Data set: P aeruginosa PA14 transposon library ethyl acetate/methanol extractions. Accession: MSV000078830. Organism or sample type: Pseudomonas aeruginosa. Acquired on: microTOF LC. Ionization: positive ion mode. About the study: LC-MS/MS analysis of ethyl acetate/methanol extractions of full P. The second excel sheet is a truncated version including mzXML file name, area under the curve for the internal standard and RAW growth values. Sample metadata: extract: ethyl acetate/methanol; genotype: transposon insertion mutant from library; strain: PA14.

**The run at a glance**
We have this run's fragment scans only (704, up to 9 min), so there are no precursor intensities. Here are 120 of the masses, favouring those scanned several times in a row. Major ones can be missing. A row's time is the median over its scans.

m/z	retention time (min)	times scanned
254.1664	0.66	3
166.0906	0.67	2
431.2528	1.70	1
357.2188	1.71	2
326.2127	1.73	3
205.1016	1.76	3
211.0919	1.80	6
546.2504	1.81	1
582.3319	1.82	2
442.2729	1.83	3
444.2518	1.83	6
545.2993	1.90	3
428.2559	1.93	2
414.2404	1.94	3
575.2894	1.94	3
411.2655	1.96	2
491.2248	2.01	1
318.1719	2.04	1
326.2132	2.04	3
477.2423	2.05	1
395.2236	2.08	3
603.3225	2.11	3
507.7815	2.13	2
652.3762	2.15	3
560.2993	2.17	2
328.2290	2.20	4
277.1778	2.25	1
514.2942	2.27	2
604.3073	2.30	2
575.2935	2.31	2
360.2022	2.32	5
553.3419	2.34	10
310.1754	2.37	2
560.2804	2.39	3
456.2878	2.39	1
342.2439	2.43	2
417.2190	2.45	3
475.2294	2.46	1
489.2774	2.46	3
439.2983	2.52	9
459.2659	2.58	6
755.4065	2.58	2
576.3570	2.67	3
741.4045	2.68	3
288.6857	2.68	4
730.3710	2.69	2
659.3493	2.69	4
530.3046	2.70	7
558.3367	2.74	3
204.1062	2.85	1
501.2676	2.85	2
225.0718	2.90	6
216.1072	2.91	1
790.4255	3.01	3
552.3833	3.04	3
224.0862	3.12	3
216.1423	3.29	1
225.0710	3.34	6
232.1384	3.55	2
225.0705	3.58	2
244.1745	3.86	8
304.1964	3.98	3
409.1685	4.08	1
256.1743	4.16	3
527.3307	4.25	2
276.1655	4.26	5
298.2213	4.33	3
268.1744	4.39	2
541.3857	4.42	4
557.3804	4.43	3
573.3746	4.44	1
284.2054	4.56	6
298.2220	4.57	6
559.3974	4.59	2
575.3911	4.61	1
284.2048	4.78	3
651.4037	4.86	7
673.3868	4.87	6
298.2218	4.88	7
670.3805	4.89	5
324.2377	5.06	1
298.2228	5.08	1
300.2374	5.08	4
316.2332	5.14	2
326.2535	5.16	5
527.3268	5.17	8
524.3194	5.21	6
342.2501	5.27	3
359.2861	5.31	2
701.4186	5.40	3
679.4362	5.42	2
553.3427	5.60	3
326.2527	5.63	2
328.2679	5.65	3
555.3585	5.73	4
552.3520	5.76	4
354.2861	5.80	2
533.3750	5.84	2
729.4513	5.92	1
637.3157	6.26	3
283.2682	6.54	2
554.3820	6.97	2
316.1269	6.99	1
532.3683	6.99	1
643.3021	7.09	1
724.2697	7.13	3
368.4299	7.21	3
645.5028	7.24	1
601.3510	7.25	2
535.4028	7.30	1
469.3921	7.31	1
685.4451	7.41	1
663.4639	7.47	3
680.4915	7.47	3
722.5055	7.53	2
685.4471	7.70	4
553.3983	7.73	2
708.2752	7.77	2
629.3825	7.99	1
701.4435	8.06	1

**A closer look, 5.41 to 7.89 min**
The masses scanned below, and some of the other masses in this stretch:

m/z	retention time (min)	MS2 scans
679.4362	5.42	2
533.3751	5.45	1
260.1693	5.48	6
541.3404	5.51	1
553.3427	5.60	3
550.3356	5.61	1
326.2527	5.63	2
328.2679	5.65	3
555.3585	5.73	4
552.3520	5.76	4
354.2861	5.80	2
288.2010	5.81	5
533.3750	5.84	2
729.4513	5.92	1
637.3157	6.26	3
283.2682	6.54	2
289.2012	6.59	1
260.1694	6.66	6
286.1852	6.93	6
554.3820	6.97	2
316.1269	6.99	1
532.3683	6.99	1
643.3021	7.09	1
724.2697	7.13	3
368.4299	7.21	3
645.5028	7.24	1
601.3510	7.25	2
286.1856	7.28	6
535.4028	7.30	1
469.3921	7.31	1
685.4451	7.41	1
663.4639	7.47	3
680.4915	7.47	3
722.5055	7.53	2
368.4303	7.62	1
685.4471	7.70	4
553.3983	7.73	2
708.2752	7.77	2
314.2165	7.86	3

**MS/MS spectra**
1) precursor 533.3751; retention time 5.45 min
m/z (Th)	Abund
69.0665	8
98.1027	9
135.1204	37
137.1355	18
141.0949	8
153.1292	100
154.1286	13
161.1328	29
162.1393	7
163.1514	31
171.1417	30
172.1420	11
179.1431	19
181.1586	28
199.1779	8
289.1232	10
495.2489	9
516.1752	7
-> Tentative composition C28H53O9+. This scan alone may not settle the call.
Structure candidates for C28H52O9 [M+H]+, most likely first:
CCCCCCCCCC(CC(=O)O)OC(=O)CC(CCCCCCC)OC1OC(C)C(O)C(O)C1O: 24%
CCCCCCCCCC(CC(=O)OC(CCCCCCC)CC(=O)O)OC1OC(C)C(O)C(O)C1O: 17%
other: 59%
Fragment ions:
181.1586 = C12H21O+
179.1431 = C12H19O+
161.1328 = C12H17+
153.1292 = C10H17O+

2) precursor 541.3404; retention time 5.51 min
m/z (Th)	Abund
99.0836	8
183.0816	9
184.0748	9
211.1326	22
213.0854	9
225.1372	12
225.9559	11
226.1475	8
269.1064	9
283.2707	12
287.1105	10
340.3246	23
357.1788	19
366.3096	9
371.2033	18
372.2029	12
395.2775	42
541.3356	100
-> The ion is C27H50NaO9+. This scan alone may not settle the call.

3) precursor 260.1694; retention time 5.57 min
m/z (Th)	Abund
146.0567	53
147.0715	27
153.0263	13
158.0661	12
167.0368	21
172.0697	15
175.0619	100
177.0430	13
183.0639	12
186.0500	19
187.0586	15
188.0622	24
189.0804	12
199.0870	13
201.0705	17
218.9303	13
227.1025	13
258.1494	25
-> Likely calcium adduct ion: CaC15H26N+. This scan alone may not settle the call.

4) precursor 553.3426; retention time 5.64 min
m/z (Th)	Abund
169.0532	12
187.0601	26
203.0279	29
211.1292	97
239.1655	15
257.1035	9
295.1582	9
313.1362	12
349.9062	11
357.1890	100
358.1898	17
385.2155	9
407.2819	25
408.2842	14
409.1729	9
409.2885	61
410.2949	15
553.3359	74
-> Ion C28H50NaO9+, likely [M+Na]+ of C28H50O9; structure open. This scan alone may not settle the call.
Structure candidates for C28H50O9 [M+Na]+, most likely first:
CCCCCCC=CCC(CC(=O)OC(CCCCCCC)CC(=O)O)OC1OC(C)C(O)C(O)C1O: 11%
CCCCCCCC=CC(CC(=O)O)OC(=O)CC(CCCCCCC)OC1OC(C)C(O)C(O)C1O (in silico): 10%
other: 79%
Fragment ions:
553.3359 = C28H50NaO9+ (precursor)
409.2885 = C22H42NaO5+
407.2819 = C24H39O5+
385.2155 = C18H34NaO7+
257.1035 = C12H17O6+
239.1655 = C14H23O3+
211.1292 = C10H20NaO3+
187.0601 = C8H11O5+

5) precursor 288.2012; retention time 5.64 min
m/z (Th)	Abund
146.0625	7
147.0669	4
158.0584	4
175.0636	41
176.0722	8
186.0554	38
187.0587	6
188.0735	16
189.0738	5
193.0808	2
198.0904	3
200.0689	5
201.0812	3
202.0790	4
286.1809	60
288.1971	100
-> Likely calcium adduct ion: CaC17H30N+.

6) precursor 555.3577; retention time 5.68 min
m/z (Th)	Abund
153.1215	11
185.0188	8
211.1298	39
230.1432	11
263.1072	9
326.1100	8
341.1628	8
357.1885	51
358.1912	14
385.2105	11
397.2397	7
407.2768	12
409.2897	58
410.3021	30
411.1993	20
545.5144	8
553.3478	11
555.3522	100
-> Tentatively CCCCCCCCCC(CC(=O)O)OC(=O)CC(CCCCCCC)OC1OC(C)C(O)C(O)C1O or a related isomer (C28H52O9, [M+Na]+). This scan alone may not settle the call.
Structure candidates for C28H52O9 [M+Na]+, most likely first:
CCCCCCCCCC(CC(=O)O)OC(=O)CC(CCCCCCC)OC1OC(C)C(O)C(O)C1O: 34%
CCCCCCCCCC(CC(=O)OC(CCCCCCC)CC(=O)O)OC1OC(C)C(O)C(O)C1O: 11%
other: 55%
Fragment ions:
411.1993 = C19H32NaO8+
409.2897 = C22H42NaO5+
407.2768 = C22H40NaO5+
397.2397 = C18H37O9+
211.1298 = C10H20NaO3+

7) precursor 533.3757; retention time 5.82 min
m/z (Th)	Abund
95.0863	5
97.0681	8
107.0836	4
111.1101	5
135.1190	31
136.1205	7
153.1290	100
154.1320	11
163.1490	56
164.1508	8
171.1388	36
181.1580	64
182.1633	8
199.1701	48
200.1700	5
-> Tentatively CCCCCCCCCC(CC(=O)OC(CCCCCCC)CC(=O)O)OC1OC(C)C(O)C(O)C1O or a related isomer (C28H52O9, [M+H]+). Likely class: Fatty Acyls.
Structure candidates for C28H52O9 [M+H]+, most likely first:
CCCCCCCCCC(CC(=O)OC(CCCCCCC)CC(=O)O)OC1OC(C)C(O)C(O)C1O: 26%
CCCCCCCCCC(CC(=O)O)OC(=O)CC(CCCCCCC)OC1OC(C)C(O)C(O)C1O: 18%
other: 56%
Fragment ions:
199.1701 = C12H23O2+
181.1580 = C12H21O+
171.1388 = C10H19O2+
163.1490 = C12H19+
153.1290 = C10H17O+
95.0863 = C7H11+

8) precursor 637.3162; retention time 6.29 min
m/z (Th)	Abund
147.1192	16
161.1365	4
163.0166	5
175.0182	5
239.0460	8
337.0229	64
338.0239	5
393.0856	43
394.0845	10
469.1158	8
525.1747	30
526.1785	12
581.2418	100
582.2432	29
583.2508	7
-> Tentative composition C33H51O8P2+.
Structure candidates for C33H50O8P2 [M+H]+, most likely first:
CC(C)(C)c1ccc(OP2(=O)OCC3(CO2)COP(=O)(Oc2ccc(C(C)(C)C)cc2C(C)(C)C)OC3)c(C(C)(C)C)c1: 47%
other: 53%
Fragment ions:
581.2418 = C29H43O8P2+
525.1747 = C25H35O8P2+
469.1158 = C21H27O8P2+
393.0856 = C15H23O8P2+

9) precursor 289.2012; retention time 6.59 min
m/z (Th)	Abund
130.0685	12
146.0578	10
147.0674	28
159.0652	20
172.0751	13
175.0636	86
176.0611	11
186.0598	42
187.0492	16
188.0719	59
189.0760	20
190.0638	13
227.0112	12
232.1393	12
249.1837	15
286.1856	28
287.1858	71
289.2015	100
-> Tentative composition C18H26NO2+. What was isolated is the M+1 isotope of that ion.

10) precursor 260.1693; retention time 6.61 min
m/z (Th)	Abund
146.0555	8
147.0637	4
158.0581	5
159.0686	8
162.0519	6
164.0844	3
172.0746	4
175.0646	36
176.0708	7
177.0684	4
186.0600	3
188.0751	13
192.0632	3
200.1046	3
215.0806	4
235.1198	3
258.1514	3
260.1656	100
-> Likely calcium adduct ion: CaC15H26N+.

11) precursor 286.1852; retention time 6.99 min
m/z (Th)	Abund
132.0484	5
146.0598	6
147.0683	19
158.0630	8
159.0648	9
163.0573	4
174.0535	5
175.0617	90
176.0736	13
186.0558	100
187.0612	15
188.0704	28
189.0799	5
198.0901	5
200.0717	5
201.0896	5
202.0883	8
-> Likely calcium adduct ion: CaC17H28N+.

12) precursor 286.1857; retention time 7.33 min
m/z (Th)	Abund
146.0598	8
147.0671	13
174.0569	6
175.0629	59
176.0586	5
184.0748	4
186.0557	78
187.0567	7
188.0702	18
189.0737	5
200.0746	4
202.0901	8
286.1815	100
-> Likely calcium adduct ion: CaC15H29NNa+.

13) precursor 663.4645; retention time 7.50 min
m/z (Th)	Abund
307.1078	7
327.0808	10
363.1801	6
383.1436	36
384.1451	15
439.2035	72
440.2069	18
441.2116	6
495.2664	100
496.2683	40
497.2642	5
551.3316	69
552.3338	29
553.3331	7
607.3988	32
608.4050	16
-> [M+H]+ of C42H63O4P, probably Tris(2,4-di-tert-butylphenyl)phosphate, CC(C)(C)c1ccc(OP(=O)(Oc2ccc(C(C)(C)C)cc2C(C)(C)C)Oc2ccc(C(C)(C)C)cc2C(C)(C)C)c(C(C)(C)C)c1. Likely class: Organic phosphoric acids and derivatives.
Structure candidates for C42H63O4P [M+H]+, most likely first:
Tris(2,4-di-tert-butylphenyl)phosphate, CC(C)(C)c1ccc(OP(=O)(Oc2ccc(C(C)(C)C)cc2C(C)(C)C)Oc2ccc(C(C)(C)C)cc2C(C)(C)C)c(C(C)(C)C)c1: 83%
other: 17%
Fragment ions:
551.3316 = C34H48O4P+
495.2664 = C30H40O4P+
439.2035 = C26H32O4P+
383.1436 = C22H24O4P+
307.1078 = C16H20O4P+

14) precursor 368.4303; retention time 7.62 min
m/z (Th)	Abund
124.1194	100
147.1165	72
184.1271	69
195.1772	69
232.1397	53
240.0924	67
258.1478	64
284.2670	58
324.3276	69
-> Tentative composition C25H54N+. This scan alone may not settle the call.

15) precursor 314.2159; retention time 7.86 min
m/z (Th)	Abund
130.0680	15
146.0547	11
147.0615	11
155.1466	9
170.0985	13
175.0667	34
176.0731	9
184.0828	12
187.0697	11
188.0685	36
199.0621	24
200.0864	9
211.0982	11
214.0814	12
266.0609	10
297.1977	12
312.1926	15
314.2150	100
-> Tentative composition C20H28NO2+. This scan alone may not settle the call.

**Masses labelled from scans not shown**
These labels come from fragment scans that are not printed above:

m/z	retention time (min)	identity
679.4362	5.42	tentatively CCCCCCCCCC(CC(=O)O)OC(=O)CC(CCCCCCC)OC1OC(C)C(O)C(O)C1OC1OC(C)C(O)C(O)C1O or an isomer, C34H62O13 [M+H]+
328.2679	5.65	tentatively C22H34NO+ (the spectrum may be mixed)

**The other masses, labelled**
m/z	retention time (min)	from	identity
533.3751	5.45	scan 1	tentatively C28H53O9+
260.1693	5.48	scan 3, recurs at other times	probably a calcium adduct ion (perhaps background, or a peak's tail)
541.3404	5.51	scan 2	probably C27H50NaO9+
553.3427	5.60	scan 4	probably C28H50O9 [M+Na]+
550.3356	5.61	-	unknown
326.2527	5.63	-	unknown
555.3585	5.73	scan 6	tentatively CCCCCCCCCC(CC(=O)O)OC(=O)CC(CCCCCCC)OC1OC(C)C(O)C(O)C1O or an isomer, C28H52O9 [M+Na]+
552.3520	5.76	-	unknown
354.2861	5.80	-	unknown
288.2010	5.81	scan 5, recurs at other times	probably a calcium adduct ion (perhaps background, or a peak's tail)
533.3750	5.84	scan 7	tentatively CCCCCCCCCC(CC(=O)OC(CCCCCCC)CC(=O)O)OC1OC(C)C(O)C(O)C1O or an isomer, C28H52O9 [M+H]+
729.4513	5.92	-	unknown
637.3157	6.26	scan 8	tentatively C33H51O8P2+
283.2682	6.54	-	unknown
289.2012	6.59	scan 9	perhaps an isotope peak of C18H26NO2+
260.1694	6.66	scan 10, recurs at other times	probably a calcium adduct ion (perhaps background, or a peak's tail)
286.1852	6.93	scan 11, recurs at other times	probably a calcium adduct ion (perhaps background, or a peak's tail)
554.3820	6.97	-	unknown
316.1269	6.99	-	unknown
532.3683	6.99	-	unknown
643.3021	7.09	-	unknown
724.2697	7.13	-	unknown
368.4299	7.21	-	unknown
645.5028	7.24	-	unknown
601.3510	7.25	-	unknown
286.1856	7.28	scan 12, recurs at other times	probably a calcium adduct ion (perhaps background, or a peak's tail)
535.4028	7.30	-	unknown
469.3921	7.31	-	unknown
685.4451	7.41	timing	probably [M+Na]+ of the molecule that gives 663.4639 (likely Tris(2,4-di-tert-butylphenyl)phosphate), usually a lab contaminant
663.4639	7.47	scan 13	likely Tris(2,4-di-tert-butylphenyl)phosphate, C42H63O4P [M+H]+, usually a lab contaminant
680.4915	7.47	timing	probably [M+NH4]+ of the molecule that gives 663.4639 (likely Tris(2,4-di-tert-butylphenyl)phosphate), usually a lab contaminant
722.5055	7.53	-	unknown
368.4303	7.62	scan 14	tentatively C25H54N+
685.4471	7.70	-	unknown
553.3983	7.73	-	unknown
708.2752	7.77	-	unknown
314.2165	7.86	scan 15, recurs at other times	tentatively C20H28NO2+ (perhaps background, or a peak's tail)

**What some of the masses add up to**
- At 7.47 min, 3 masses probably come from one molecule, likely Tris(2,4-di-tert-butylphenyl)phosphate (C42H63O4P), usually a lab contaminant: 663.4639 [M+H]+, 685.4451 [M+Na]+ and 680.4915 [M+NH4]+.